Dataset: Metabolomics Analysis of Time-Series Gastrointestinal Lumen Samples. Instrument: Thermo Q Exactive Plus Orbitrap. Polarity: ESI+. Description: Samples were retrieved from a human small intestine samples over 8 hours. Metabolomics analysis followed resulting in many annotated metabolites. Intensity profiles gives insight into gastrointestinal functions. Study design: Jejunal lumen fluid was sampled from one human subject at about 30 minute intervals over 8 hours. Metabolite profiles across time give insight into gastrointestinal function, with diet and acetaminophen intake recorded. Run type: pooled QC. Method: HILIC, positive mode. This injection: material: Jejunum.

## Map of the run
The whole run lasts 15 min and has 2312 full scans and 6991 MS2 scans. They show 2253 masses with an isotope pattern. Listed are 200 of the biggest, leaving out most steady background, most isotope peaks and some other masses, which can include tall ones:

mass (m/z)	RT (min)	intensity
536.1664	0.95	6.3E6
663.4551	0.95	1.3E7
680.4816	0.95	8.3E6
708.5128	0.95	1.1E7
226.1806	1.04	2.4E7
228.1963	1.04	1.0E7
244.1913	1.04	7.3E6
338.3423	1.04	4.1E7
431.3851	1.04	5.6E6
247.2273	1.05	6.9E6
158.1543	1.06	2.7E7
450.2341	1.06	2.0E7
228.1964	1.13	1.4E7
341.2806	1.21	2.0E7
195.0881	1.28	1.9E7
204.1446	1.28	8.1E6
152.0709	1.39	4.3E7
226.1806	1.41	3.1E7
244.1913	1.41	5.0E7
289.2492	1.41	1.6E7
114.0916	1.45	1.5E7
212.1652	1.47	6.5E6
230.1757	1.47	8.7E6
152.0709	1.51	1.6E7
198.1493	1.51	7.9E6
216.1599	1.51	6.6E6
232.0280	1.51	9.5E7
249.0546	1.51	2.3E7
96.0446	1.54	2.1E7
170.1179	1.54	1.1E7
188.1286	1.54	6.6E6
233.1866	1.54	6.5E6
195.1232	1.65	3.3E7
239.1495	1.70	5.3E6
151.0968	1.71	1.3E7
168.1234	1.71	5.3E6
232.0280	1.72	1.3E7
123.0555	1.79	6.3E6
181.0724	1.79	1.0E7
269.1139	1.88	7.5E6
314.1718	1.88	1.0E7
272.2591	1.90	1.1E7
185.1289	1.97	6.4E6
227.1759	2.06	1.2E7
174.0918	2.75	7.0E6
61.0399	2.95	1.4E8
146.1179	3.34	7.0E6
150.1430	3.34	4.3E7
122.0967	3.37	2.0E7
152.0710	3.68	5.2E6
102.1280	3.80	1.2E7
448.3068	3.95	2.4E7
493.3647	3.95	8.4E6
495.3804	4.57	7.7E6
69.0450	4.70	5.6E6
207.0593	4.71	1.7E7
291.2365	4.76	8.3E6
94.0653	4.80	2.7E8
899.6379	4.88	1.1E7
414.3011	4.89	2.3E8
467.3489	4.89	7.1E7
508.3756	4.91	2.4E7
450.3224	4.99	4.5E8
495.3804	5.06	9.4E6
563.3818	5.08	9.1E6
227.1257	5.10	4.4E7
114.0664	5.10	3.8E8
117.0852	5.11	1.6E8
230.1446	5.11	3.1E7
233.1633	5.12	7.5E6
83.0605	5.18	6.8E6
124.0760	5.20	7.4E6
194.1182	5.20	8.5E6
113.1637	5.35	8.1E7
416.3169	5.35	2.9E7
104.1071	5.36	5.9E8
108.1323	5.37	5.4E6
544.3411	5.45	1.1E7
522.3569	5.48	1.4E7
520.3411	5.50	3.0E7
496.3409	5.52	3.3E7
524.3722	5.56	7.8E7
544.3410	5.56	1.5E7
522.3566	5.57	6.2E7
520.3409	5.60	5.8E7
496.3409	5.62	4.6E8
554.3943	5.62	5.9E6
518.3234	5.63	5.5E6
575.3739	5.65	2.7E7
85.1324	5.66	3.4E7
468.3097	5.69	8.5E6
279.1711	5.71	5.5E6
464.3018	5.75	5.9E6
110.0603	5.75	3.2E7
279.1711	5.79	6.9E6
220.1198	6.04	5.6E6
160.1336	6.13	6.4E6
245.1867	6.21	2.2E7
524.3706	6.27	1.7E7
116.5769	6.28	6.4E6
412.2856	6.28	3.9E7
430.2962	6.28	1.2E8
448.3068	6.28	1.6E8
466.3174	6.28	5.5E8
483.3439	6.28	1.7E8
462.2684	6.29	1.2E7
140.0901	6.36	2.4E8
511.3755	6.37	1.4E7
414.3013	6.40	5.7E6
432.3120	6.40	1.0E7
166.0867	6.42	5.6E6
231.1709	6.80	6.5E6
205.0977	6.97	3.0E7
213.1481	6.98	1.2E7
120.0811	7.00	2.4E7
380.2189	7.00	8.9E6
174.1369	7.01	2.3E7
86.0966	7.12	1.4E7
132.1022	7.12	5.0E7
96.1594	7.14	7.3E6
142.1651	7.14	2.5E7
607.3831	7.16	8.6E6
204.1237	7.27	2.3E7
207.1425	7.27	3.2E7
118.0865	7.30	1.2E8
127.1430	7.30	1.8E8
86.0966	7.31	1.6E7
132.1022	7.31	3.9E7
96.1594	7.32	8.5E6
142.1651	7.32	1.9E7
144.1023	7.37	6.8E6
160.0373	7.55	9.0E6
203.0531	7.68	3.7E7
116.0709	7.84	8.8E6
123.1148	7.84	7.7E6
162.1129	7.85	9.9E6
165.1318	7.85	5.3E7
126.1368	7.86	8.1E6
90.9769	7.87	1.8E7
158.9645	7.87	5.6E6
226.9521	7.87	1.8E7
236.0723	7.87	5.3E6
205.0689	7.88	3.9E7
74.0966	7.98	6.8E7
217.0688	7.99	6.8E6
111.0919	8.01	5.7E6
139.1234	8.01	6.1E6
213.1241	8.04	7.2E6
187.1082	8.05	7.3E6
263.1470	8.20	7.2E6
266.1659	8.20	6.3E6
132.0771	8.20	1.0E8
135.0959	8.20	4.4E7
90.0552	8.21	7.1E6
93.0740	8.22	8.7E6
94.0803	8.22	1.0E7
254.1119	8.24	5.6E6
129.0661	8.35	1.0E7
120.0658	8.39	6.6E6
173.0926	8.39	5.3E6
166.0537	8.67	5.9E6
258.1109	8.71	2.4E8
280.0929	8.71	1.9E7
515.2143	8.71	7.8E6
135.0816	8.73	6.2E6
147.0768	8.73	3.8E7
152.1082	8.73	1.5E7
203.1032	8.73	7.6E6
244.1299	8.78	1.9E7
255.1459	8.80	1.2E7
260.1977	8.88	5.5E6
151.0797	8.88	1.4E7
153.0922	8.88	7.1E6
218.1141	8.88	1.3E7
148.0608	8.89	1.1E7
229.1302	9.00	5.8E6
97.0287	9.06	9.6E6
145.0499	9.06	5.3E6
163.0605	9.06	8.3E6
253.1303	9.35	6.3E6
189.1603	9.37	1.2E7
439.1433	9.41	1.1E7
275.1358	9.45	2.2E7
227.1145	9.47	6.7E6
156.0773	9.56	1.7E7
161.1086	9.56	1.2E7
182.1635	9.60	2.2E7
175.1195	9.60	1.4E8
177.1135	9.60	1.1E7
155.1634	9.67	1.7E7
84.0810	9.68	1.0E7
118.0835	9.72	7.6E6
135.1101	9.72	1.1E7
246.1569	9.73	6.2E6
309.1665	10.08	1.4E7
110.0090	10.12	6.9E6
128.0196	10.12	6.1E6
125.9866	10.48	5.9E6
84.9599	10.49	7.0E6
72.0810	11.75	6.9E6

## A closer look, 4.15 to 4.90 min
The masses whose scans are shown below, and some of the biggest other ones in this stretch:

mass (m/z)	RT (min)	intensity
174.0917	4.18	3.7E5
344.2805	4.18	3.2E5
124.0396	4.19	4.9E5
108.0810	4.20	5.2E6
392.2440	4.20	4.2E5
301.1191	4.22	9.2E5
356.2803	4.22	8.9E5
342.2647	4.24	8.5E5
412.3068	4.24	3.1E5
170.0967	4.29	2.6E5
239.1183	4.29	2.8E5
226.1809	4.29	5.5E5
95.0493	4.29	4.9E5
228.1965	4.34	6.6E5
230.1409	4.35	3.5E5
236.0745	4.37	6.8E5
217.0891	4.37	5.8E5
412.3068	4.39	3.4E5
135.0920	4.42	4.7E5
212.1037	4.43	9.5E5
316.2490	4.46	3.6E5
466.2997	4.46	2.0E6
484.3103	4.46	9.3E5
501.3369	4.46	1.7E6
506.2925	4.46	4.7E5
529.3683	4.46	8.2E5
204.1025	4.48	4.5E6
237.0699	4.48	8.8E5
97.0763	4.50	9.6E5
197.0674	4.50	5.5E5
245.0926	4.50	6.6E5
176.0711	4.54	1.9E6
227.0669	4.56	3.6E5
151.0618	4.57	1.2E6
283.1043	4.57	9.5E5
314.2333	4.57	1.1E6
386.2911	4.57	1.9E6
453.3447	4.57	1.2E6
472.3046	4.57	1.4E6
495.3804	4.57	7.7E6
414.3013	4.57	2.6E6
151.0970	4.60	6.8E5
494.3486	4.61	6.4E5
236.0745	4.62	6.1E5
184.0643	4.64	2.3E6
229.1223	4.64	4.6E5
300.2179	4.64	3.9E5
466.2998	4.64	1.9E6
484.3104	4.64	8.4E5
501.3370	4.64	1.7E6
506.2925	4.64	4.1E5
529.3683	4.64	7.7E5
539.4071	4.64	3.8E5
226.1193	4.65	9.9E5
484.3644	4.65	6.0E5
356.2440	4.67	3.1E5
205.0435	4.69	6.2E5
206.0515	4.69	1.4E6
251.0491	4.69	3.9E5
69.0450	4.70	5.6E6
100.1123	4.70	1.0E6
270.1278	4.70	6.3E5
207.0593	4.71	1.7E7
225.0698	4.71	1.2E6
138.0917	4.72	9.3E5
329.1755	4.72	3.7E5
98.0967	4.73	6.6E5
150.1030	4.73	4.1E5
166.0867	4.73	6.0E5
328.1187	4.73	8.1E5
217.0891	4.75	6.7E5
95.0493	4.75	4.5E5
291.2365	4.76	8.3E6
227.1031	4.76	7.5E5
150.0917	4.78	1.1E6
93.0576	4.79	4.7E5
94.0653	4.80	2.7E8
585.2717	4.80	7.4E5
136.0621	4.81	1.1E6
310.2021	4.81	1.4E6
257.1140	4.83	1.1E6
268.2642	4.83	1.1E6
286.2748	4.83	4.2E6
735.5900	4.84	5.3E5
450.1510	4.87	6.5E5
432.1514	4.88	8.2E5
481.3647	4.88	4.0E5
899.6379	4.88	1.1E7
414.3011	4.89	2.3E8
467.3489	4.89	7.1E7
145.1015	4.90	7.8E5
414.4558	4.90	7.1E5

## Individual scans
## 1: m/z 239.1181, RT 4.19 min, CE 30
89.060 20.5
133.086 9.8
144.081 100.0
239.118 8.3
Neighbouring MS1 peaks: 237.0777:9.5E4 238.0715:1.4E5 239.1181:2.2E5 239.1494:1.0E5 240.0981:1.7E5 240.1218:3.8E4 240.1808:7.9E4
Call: Best ion formula, uncertain: C15H15N2O+. (p = 0.62).
Candidates for C15H14N2O [M+H]+, with the chance of each:
11% O=c1ccccn1CCc1c[nH]c2ccccc12 (in silico)
5% 1-[2-(1H-indol-3-yl)ethyl]pyrrole-2-carbaldehyde, O=Cc1cccn1CCc1c[nH]c2ccccc12
84% not listed
Peaks:
239.118: precursor
144.081: C10H10N+ (C5H5NO lost)

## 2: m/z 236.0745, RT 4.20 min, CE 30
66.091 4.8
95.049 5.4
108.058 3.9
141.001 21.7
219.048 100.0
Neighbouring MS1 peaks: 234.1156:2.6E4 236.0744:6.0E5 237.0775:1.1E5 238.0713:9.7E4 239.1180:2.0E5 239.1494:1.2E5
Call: C12H10O2S, seen as [M+NH4]+; assigned to Diphenylsulfone, O=S(=O)(c1ccccc1)c1ccccc1. (p = 0.95). Class: Benzene and substituted derivatives.
Candidates for C12H10O2S [M+NH4]+, with the chance of each:
95% Diphenylsulfone, O=S(=O)(c1ccccc1)c1ccccc1
5% not listed
Peaks:
219.048: C12H11O2S+ (NH3 lost)
141.001: C6H5O2S+ (piece *S(=O)(=O)c1ccccc1)
95.049: C6H7O+ (C6H7NOS lost)

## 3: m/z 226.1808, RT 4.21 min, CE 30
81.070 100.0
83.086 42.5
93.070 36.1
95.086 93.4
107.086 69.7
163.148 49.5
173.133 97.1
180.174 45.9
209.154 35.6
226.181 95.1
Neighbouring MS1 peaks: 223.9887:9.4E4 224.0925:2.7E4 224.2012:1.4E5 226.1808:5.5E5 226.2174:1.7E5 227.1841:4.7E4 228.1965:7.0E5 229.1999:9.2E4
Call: Composition C13H24NO2+; not identified further. (p = 1.00).
Peaks:
226.181: precursor
209.154: C13H21O2+ (NH3 lost)
180.174: C12H22N+ (CH2O2 lost)
173.133: C13H17+ (2 H2O + NH3 lost)
163.148: C12H19+ (CH5NO2 lost)
107.086: C8H11+ (C5H13NO2 lost)
95.086: C7H11+ (C6H13NO2 lost)
93.070: C7H9+ (C6H15NO2 lost)
83.086: C6H11+ (C7H13NO2 lost)
81.070: C6H9+ (C7H15NO2 lost)

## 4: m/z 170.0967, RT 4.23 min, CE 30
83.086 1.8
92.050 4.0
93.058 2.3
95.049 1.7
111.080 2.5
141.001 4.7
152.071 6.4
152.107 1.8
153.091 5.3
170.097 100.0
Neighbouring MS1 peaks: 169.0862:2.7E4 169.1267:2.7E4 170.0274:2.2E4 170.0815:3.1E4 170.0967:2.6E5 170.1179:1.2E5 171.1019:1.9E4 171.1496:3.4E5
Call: Composition C12H12N+; not identified further.

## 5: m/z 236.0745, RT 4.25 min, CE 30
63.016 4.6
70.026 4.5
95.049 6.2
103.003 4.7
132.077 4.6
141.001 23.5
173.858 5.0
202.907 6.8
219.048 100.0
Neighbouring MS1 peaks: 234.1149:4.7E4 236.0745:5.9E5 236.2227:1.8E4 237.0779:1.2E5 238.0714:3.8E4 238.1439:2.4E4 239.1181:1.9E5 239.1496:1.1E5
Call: C12H10O2S, seen as [M+NH4]+; assigned to Diphenylsulfone, O=S(=O)(c1ccccc1)c1ccccc1. (p = 0.94). Class: Benzene and substituted derivatives.
Candidates for C12H10O2S [M+NH4]+, with the chance of each:
94% Diphenylsulfone, O=S(=O)(c1ccccc1)c1ccccc1
6% not listed
Peaks:
219.048: C12H11O2S+ (NH3 lost)
141.001: C6H5O2S+ (piece *S(=O)(=O)c1ccccc1)
95.049: C6H7O+ (C6H7NOS lost)

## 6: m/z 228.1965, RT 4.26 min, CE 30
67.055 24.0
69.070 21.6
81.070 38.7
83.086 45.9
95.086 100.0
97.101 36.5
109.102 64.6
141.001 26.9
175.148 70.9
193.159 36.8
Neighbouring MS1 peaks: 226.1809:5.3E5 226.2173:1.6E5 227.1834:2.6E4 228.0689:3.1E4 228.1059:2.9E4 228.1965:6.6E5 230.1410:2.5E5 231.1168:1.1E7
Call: Composition C13H26NO2+; not identified further. (p = 1.00). Class: Fatty Acyls.
Peaks:
193.159: C13H21O+ (H2O + NH3 lost)
175.148: C13H19+ (2 H2O + NH3 lost)
109.102: C8H13+ (C5H13NO2 lost)
97.101: C7H13+ (C6H13NO2 lost)
95.086: C7H11+ (C6H15NO2 lost)
83.086: C6H11+ (C7H15NO2 lost)
81.070: C6H9+ (C7H17NO2 lost)
69.070: C5H9+ (C8H17NO2 lost)
67.055: C5H7+ (C8H19NO2 lost)

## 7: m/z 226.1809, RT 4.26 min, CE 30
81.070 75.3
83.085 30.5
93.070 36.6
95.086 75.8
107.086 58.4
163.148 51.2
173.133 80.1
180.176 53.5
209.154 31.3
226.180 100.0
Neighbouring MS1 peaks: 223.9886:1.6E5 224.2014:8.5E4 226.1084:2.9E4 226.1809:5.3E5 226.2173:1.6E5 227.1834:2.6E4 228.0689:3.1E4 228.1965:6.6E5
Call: Composition C13H24NO2+; not identified further. (p = 0.99).
Peaks:
226.180: precursor
209.154: C13H21O2+ (NH3 lost)
180.176: C12H22N+ (CH2O2 lost)
173.133: C13H17+ (2 H2O + NH3 lost)
163.148: C12H19+ (CH5NO2 lost)
107.086: C8H11+ (C5H13NO2 lost)
95.086: C7H11+ (C6H13NO2 lost)
93.070: C7H9+ (C6H15NO2 lost)
83.085: C6H11+ (C7H13NO2 lost)
81.070: C6H9+ (C7H15NO2 lost)

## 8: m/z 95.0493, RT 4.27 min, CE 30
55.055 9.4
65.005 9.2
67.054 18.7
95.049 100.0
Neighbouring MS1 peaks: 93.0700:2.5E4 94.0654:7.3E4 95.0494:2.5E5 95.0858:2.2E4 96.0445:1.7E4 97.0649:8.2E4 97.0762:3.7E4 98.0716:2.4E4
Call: Composition C6H7O+; not identified further. (p = 0.96).
Peaks:
95.049: precursor
67.054: C5H7+ (CO lost)

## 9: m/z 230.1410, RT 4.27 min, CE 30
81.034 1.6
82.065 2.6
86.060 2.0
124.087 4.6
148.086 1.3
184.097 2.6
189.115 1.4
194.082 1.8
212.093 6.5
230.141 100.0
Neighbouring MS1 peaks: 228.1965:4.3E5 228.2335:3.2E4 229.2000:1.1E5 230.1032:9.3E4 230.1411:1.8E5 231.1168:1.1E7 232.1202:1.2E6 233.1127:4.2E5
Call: Composition C12H16N5+; not identified further. This scan alone may not settle the call.

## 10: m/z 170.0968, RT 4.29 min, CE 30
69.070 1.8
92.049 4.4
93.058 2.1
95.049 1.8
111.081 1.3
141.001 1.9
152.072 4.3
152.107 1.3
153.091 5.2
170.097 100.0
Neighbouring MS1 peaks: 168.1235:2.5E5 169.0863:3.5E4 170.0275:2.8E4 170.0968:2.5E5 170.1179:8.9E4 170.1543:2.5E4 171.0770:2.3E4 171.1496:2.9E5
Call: Composition C12H12N+; not identified further.

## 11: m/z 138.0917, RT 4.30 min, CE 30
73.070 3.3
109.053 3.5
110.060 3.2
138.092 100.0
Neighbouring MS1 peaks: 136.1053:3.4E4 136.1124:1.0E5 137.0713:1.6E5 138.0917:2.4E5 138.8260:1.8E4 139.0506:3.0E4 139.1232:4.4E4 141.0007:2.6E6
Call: Likely formula C8H11NO ([M+H]+, ion C8H12NO+). (p = 0.95).
Peaks:
138.092: precursor
110.060: C6H8NO+ (C2H4 lost)
109.053: C6H7NO+•

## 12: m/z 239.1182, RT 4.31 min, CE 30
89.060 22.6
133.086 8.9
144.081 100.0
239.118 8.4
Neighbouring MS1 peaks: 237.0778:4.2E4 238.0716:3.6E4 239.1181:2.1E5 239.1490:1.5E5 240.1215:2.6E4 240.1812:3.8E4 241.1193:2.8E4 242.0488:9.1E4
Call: Best ion formula, uncertain: C15H15N2O+. (p = 0.62).
Candidates for C15H14N2O [M+H]+, with the chance of each:
11% O=c1ccccn1CCc1c[nH]c2ccccc12 (in silico)
5% 1-[2-(1H-indol-3-yl)ethyl]pyrrole-2-carbaldehyde, O=Cc1cccn1CCc1c[nH]c2ccccc12
84% not listed
Peaks:
239.118: precursor
144.081: C10H10N+ (C5H5NO lost)

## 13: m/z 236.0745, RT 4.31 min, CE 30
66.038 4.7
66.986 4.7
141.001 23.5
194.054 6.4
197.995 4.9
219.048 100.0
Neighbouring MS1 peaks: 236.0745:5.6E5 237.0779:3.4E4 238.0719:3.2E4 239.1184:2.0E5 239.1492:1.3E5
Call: Best ion formula, uncertain: C12H14NO2S+. (p = 0.60).
Peaks:
219.048: C12H11O2S+ (NH3 lost)
141.001: C6H5O2S+ (C6H9N lost)

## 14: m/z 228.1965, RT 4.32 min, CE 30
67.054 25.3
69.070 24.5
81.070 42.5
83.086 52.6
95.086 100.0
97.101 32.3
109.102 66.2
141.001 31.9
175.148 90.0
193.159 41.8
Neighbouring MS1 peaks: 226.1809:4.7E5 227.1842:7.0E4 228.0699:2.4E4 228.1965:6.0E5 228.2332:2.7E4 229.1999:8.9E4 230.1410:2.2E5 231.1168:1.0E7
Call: Composition C13H26NO2+; not identified further. (p = 1.00). Class: Fatty Acyls.
Peaks:
193.159: C13H21O+ (H2O + NH3 lost)
175.148: C13H19+ (2 H2O + NH3 lost)
109.102: C8H13+ (C5H13NO2 lost)
97.101: C7H13+ (C6H13NO2 lost)
95.086: C7H11+ (C6H15NO2 lost)
83.086: C6H11+ (C7H15NO2 lost)
81.070: C6H9+ (C7H17NO2 lost)
69.070: C5H9+ (C8H17NO2 lost)
67.054: C5H7+ (C8H19NO2 lost)

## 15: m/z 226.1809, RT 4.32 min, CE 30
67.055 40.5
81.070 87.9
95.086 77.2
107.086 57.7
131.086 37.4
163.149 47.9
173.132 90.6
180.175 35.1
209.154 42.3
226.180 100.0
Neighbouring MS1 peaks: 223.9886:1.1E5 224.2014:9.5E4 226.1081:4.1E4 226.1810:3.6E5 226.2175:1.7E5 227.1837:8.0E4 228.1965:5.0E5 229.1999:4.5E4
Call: Composition C13H24NO2+; not identified further. (p = 1.00).
Peaks:
226.180: precursor
209.154: C13H21O2+ (NH3 lost)
180.175: C12H22N+ (CH2O2 lost)
173.132: C13H17+ (2 H2O + NH3 lost)
163.149: C12H19+ (CH5NO2 lost)
131.086: C10H11+
107.086: C8H11+ (C5H13NO2 lost)
95.086: C7H11+ (C6H13NO2 lost)
81.070: C6H9+ (C7H15NO2 lost)
67.055: C5H7+ (C8H17NO2 lost)

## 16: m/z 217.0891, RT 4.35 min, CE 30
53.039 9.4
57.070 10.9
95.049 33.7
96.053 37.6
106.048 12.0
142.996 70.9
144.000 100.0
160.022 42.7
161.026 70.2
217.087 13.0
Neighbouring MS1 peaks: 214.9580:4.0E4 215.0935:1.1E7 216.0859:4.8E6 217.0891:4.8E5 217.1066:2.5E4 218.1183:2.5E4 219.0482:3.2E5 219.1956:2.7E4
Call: Probably not a sample metabolite as such: magnesium adduct ion, MgC4H16N3O4Na+. (p = 0.55)

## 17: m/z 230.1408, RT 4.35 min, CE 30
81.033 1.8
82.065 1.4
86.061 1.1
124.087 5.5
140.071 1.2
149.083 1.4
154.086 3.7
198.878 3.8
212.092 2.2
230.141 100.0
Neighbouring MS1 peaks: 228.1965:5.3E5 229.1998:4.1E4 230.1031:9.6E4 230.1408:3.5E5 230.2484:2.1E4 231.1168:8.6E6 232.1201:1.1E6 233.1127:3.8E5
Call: Composition C12H16N5+; not identified further. This scan alone may not settle the call.

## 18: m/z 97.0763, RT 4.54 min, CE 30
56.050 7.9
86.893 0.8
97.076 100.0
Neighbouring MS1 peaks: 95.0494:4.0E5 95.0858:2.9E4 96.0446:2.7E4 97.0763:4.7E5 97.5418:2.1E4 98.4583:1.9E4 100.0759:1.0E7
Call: Composition C5H9N2+; not identified further. This scan alone may not settle the call. (p = 0.98).
Peaks:
97.076: precursor
56.050: C3H6N+ (C2H3N lost)

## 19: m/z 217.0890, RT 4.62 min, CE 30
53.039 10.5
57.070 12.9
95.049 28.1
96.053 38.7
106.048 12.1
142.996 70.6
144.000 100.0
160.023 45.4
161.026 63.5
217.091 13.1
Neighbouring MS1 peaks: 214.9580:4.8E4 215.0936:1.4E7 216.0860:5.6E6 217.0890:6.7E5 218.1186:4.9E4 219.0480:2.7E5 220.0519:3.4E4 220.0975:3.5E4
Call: Probably not a sample metabolite as such: magnesium adduct ion, MgC4H16N3O4Na+. (p = 0.55)

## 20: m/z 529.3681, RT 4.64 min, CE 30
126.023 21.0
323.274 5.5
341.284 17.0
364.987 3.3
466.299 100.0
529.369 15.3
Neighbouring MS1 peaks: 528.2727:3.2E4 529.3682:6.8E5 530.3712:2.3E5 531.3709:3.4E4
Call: Likely formula C28H49NO5S ([M+NH4]+, ion C28H53N2O5S+). (p = 0.85). Class: Steroids and steroid derivatives.
Candidates for C28H49NO5S [M+NH4]+, with the chance of each:
22% CCOC1CCC2(C)C(CCC3C2CCC2(C)C(C(C)CCC(=O)NCCS(=O)(=O)O)CCC32)C1 (in silico)
78% not listed
Peaks:
529.369: precursor
466.299: C26H44NO4S+
126.023: C2H8NO3S+

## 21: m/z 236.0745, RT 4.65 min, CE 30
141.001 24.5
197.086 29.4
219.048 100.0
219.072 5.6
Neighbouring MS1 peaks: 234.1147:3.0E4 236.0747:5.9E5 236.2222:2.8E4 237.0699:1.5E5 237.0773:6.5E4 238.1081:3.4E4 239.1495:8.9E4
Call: Best ion formula, uncertain: C12H14NO2S+. (p = 0.79).
Peaks:
219.048: C12H11O2S+ (NH3 lost)
141.001: C6H5O2S+ (C6H9N lost)

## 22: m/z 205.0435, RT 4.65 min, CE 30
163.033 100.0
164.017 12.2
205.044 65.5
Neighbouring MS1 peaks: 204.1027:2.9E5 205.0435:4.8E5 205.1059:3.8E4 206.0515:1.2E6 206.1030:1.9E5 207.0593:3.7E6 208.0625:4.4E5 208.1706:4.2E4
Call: Likely formula C10H8N2OS ([M+H]+, ion C10H9N2OS+). This scan alone may not settle the call. (p = 0.73).
Peaks:
205.044: precursor
164.017: C8H6NOS+ (C2H3N lost)
163.033: C8H7N2S+ (C2H2O lost)

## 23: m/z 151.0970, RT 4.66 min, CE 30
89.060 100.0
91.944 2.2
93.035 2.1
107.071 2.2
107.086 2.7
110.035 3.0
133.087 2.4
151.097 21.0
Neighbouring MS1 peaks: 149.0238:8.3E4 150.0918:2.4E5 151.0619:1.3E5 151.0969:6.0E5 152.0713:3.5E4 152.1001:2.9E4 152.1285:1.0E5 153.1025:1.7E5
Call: Likely Triethylene glycol, OCCOCCOCCO (C6H14O4, [M+H]+). (p = 0.81). Class: Organooxygen compounds.
Candidates for C6H14O4 [M+H]+, with the chance of each:
81% Triethylene glycol, OCCOCCOCCO
19% not listed
Peaks:
151.097: precursor
89.060: C4H9O2+ (piece *CCOCCO)

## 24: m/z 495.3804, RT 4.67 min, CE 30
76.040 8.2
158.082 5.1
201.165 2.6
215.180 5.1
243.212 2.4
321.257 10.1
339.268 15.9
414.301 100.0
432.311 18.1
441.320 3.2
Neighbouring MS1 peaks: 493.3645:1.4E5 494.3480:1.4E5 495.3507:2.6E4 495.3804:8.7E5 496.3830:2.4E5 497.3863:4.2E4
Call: Likely formula C28H47NO5 ([M+NH4]+, ion C28H51N2O5+). (p = 0.74). Class: Steroids and steroid derivatives.
Candidates for C28H47NO5 [M+NH4]+, with the chance of each:
6% CCOC(=O)CNC(=O)CCC(C)C1CCC2C3CCC4CC(O)CCC4(C)C3CC(O)C12C
6% CCOC(=O)CNC(=O)CCC(C)C1CCC2C3C(O)CC4CC(O)CCC4(C)C3CCC12C
3% CCOC1CCC2(C)C(C1)CC(O)C1C2CCC2(C)C(C(C)CCC(=O)NCC(=O)O)CCC12 (in silico)
85% not listed
Peaks:
432.311: C26H42NO4+
414.301: C26H40NO3+
215.180: C16H23+
158.082: C7H12NO3+
76.040: C2H6NO2+

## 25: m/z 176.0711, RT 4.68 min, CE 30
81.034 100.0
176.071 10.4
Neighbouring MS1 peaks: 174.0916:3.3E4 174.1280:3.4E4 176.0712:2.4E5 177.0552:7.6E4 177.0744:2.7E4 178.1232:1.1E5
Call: Composition C10H10NO2+; not identified further. This scan alone may not settle the call. (p = 0.96).
Peaks:
176.071: precursor
81.034: C5H5O+ (C5H5NO lost)

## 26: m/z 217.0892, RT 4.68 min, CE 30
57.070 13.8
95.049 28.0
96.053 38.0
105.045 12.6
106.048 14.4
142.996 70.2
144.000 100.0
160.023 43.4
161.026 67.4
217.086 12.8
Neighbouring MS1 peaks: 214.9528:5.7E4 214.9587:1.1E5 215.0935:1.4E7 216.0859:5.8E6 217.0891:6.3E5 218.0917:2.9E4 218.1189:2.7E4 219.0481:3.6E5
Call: Probably not a sample metabolite as such: magnesium adduct ion, MgC4H16N3O4Na+. (p = 0.55)

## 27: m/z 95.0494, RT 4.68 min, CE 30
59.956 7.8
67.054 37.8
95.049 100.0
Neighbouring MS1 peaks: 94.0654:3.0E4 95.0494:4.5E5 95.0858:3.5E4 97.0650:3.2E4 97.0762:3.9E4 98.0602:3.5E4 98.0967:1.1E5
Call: Composition C6H7O+; not identified further. This scan alone may not settle the call. (p = 0.97).
Peaks:
95.049: precursor
67.054: C5H7+ (CO lost)

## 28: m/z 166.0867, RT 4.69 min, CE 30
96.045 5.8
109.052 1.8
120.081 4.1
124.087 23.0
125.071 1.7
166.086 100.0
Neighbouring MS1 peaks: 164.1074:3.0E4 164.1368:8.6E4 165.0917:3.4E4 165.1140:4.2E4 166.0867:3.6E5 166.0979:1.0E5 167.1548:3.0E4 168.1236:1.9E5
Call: Likely formula C9H11NO2 ([M+H]+, ion C9H12NO2+).

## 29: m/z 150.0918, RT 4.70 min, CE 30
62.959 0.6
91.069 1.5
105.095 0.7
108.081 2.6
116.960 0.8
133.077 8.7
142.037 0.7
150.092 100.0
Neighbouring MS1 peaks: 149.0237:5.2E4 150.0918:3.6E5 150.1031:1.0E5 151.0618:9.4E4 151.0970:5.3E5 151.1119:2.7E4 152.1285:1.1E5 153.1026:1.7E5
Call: Precursor loses C2H2O to 108.081. Fragments with one fitting formula: 108.081 C7H10N+.

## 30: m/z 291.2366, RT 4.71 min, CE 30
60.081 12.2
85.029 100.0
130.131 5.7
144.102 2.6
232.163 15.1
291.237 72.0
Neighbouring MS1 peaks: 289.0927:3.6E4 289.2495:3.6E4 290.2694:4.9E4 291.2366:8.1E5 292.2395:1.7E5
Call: Precursor loses C3H9N to 232.163. Fragments with one fitting formula: 85.029 C4H5O2+, 60.081 C3H10N+. Often a marker: 85.029 (the acylcarnitine marker); isomers are possible.

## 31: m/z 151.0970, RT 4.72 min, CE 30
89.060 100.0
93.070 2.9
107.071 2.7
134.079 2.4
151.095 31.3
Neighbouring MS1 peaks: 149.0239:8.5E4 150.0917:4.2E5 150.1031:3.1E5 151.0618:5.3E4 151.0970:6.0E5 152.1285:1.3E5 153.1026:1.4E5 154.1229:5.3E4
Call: Likely Triethylene glycol, OCCOCCOCCO (C6H14O4, [M+H]+). (p = 0.81). Class: Organooxygen compounds.
Candidates for C6H14O4 [M+H]+, with the chance of each:
81% Triethylene glycol, OCCOCCOCCO
19% not listed
Peaks:
151.095: precursor
89.060: C4H9O2+ (piece *CCOCCO)

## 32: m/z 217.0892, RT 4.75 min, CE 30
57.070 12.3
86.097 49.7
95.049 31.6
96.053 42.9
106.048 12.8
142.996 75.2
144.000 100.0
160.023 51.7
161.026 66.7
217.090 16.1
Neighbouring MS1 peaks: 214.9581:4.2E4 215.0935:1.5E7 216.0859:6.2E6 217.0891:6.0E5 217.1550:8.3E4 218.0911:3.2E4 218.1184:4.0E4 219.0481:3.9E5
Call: Probably not a sample metabolite as such: magnesium adduct ion, MgC4H16N3O4Na+. (p = 0.55)

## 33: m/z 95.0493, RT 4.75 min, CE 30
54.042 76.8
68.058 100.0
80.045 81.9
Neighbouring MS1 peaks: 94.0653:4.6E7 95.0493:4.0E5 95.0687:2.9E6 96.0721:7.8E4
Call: Composition C6H7O+; not identified further. This scan alone may not settle the call. The spectrum may be mixed.

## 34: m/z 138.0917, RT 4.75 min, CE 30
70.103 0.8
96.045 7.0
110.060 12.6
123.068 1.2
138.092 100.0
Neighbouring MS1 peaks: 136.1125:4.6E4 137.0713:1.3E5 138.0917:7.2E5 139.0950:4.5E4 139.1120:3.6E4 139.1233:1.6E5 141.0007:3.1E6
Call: Likely formula C8H11NO ([M+H]+, ion C8H12NO+). (p = 0.83).
Candidates for C8H11NO [M+H]+, with the chance of each:
9% 2-Ethyl-3-hydroxy-6-methylpyridine, CCc1nc(C)ccc1O
3% 2-propan-2-ylpyridin-3-ol, CC(C)c1ncccc1O
88% not listed
Peaks:
138.092: precursor
110.060: C6H8NO+ (C2H4 lost)
96.045: C5H6NO+ (C3H6 lost)

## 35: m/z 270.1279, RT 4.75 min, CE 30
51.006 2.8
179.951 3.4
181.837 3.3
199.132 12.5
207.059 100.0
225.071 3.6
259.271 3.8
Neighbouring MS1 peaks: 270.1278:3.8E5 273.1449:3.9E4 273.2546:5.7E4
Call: Candidate ion formulas, none certain: C12H20N3O2S+, score 0.55. If right, neutral C12H19N3O2S, [M+H]+.

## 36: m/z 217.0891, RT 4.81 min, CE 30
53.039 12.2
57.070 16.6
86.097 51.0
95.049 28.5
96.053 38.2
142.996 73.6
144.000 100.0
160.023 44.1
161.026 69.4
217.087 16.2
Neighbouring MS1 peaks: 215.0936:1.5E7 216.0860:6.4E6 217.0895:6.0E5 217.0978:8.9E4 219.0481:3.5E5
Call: Probably not a sample metabolite as such: magnesium adduct ion, MgC4H16N3O4Na+. (p = 0.55)

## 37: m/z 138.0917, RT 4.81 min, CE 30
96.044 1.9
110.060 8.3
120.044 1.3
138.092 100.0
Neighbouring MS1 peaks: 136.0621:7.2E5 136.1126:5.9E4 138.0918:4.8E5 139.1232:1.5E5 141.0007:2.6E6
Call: Likely formula C8H11NO ([M+H]+, ion C8H12NO+). (p = 0.98).
Candidates for C8H11NO [M+H]+, with the chance of each:
7% p-phenetidine, CCOc1ccc(N)cc1
5% o-phenetidine, CCOc1ccccc1N
3% 3-ethoxyaniline, CCOc1cccc(N)c1
85% not listed
Peaks:
138.092: precursor
110.060: C6H8NO+ (C2H4 lost)
96.044: C5H6NO+ (C3H6 lost)

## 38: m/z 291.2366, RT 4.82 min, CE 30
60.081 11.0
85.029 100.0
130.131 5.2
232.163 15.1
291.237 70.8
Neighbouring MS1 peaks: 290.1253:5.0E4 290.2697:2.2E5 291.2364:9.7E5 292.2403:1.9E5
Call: Precursor loses C3H9N to 232.163. Fragments with one fitting formula: 85.029 C4H5O2+, 60.081 C3H10N+. Often a marker: 85.029 (the acylcarnitine marker); isomers are possible.

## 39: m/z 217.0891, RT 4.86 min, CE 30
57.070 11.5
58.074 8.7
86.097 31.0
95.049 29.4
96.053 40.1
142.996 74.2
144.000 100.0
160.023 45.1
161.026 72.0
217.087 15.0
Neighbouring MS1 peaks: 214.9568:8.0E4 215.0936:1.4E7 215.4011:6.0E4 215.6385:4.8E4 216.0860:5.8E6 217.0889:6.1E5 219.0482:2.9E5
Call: Probably not a sample metabolite as such: magnesium adduct ion, MgC4H16N3O4Na+. (p = 0.55)

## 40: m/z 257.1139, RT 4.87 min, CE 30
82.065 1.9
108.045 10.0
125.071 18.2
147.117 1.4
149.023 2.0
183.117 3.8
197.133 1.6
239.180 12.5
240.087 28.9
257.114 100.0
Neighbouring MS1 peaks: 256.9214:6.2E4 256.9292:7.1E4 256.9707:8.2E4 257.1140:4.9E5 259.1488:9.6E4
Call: Likely formula C11H16N2O5 ([M+H]+, ion C11H17N2O5+). (p = 0.87).
Candidates for C11H16N2O5 [M+H]+, with the chance of each:
46% 1-(beta-Ribofuranosyl)-1,4-dihydronicotinamide, NC(=O)C1=CN(C2OC(CO)C(O)C2O)C=CC1
3% NC(=O)C1=CN(C2(O)COC(CO)C2O)C=CC1
51% not listed
Peaks:
257.114: precursor
240.087: C11H14NO5+ (NH3 lost)
149.023: C8H5O3+
125.071: C6H9N2O+ (C5H8O4 lost)
108.045: C6H6NO+ (C5H11NO4 lost)
82.065: C5H8N+ (C6H9NO5 lost)

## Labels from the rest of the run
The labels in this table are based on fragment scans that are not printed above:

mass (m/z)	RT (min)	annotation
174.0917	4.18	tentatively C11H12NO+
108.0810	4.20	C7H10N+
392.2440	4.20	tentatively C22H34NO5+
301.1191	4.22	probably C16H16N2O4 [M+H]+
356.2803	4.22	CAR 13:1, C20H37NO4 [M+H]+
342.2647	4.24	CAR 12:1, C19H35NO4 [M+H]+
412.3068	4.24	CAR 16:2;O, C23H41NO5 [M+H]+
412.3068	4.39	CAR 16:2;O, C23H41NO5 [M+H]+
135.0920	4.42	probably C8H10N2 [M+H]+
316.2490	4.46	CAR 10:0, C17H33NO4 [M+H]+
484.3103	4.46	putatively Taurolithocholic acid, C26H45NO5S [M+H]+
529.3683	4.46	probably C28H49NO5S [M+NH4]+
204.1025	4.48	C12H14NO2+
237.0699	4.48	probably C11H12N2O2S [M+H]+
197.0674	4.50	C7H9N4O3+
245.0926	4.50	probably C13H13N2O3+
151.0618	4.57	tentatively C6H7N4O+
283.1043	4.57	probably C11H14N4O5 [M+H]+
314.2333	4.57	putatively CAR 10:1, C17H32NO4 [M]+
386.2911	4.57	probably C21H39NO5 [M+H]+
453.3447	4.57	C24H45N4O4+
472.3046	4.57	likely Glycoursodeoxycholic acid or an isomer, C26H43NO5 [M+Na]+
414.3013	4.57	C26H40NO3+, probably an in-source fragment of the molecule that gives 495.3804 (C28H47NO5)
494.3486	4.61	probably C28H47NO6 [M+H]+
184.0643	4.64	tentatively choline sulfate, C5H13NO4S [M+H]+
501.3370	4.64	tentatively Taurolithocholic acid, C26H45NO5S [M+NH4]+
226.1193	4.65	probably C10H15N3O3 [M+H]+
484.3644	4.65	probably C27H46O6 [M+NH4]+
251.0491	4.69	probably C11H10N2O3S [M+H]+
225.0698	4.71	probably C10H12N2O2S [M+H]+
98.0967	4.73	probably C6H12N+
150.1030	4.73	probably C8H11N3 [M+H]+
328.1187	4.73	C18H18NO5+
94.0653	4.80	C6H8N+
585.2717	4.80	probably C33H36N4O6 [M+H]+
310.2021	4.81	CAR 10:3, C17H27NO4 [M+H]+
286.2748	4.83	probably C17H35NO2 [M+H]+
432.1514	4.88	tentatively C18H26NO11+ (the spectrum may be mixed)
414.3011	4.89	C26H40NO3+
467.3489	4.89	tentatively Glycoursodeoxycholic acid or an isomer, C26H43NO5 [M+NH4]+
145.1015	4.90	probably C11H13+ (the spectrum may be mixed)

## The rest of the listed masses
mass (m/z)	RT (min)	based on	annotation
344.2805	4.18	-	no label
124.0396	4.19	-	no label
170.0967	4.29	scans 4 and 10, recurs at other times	probably C12H12N+ (perhaps background, or a peak's tail)
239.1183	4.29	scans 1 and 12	tentatively C15H15N2O+
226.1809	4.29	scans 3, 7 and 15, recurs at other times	C13H24NO2+ (perhaps background, or a peak's tail)
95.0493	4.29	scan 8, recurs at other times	C6H7O+ (perhaps background, or a peak's tail)
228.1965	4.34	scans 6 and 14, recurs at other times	C13H26NO2+ (perhaps background, or a peak's tail)
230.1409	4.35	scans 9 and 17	probably C12H16N5+
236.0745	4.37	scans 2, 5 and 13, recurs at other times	Diphenylsulfone, C12H10O2S [M+NH4]+, usually a lab contaminant (perhaps background, or a peak's tail)
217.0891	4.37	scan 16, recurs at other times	probably a magnesium adduct ion (perhaps background, or a peak's tail)
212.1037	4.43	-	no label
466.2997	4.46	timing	probably [M+H-H2O]+ of the molecule that gives 484.3103 (putatively Taurolithocholic acid)
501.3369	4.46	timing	probably [M+NH4]+ of the molecule that gives 484.3103 (putatively Taurolithocholic acid)
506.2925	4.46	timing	probably [M+Na]+ of the molecule that gives 484.3103 (putatively Taurolithocholic acid)
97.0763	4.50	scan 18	probably C5H9N2+
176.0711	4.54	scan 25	probably C10H10NO2+
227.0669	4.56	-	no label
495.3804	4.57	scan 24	probably C28H47NO5 [M+NH4]+
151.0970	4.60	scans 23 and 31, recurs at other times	likely Triethylene glycol, C6H14O4 [M+H]+, usually a lab contaminant (perhaps background, or a peak's tail)
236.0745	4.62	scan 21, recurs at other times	tentatively C12H14NO2S+ (perhaps background, or a peak's tail)
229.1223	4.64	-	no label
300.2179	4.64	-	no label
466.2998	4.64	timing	probably [M+H-H2O]+ of the molecule that gives 501.3370 (tentatively Taurolithocholic acid)
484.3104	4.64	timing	probably [M+H]+ of the molecule that gives 501.3370 (tentatively Taurolithocholic acid)
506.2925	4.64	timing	probably [M+Na]+ of the molecule that gives 501.3370 (tentatively Taurolithocholic acid)
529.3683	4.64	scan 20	probably C28H49NO5S [M+NH4]+
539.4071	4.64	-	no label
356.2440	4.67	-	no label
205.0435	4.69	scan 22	probably C10H8N2OS [M+H]+
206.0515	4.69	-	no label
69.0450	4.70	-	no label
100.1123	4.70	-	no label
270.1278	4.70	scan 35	no label
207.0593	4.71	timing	probably [M+H-H2O]+ of the molecule that gives 225.0698 (C10H12N2O2S)
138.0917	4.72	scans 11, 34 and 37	probably C8H11NO [M+H]+
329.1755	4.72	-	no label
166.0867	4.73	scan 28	probably C9H11NO2 [M+H]+
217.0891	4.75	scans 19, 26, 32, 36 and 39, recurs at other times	probably a magnesium adduct ion (perhaps background, or a peak's tail)
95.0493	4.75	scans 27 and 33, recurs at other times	probably C6H7O+ (perhaps background, or a peak's tail)
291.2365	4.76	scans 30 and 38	no label
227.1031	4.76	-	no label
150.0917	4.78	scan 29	no label
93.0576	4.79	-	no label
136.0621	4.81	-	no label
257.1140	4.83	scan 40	probably C11H16N2O5 [M+H]+
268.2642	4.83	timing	probably [M+H-H2O]+ of the molecule that gives 286.2748 (C17H35NO2)
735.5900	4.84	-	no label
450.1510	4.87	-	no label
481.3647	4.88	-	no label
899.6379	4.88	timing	probably [2M+H]+ of the molecule that gives 467.3489 (tentatively Glycoursodeoxycholic acid or an isomer)
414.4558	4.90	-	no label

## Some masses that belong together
- At 4.46 min, 4 masses probably come from one molecule, putatively Taurolithocholic acid (C26H45NO5S): 484.3103 [M+H]+, 506.2925 [M+Na]+, 501.3369 [M+NH4]+ and 466.2997 [M+H-H2O]+.
- At 4.57 min, 2 masses probably come from one molecule, C28H47NO5: 495.3804 [M+NH4]+ and 414.3013 fragment.
- At 4.64 min, 4 masses probably come from one molecule, tentatively Taurolithocholic acid (C26H45NO5S): 501.3370 [M+NH4]+, 484.3104 [M+H]+, 506.2925 [M+Na]+ and 466.2998 [M+H-H2O]+.
- At 4.71 min, 2 masses probably come from one molecule, C10H12N2O2S: 225.0698 [M+H]+ and 207.0593 [M+H-H2O]+.
- At 4.83 min, 2 masses probably come from one molecule, C17H35NO2: 286.2748 [M+H]+ and 268.2642 [M+H-H2O]+.
- At 4.89 min, 2 masses probably come from one molecule, tentatively Glycoursodeoxycholic acid or an isomer (C26H43NO5): 467.3489 [M+NH4]+ and 899.6379 [2M+H]+.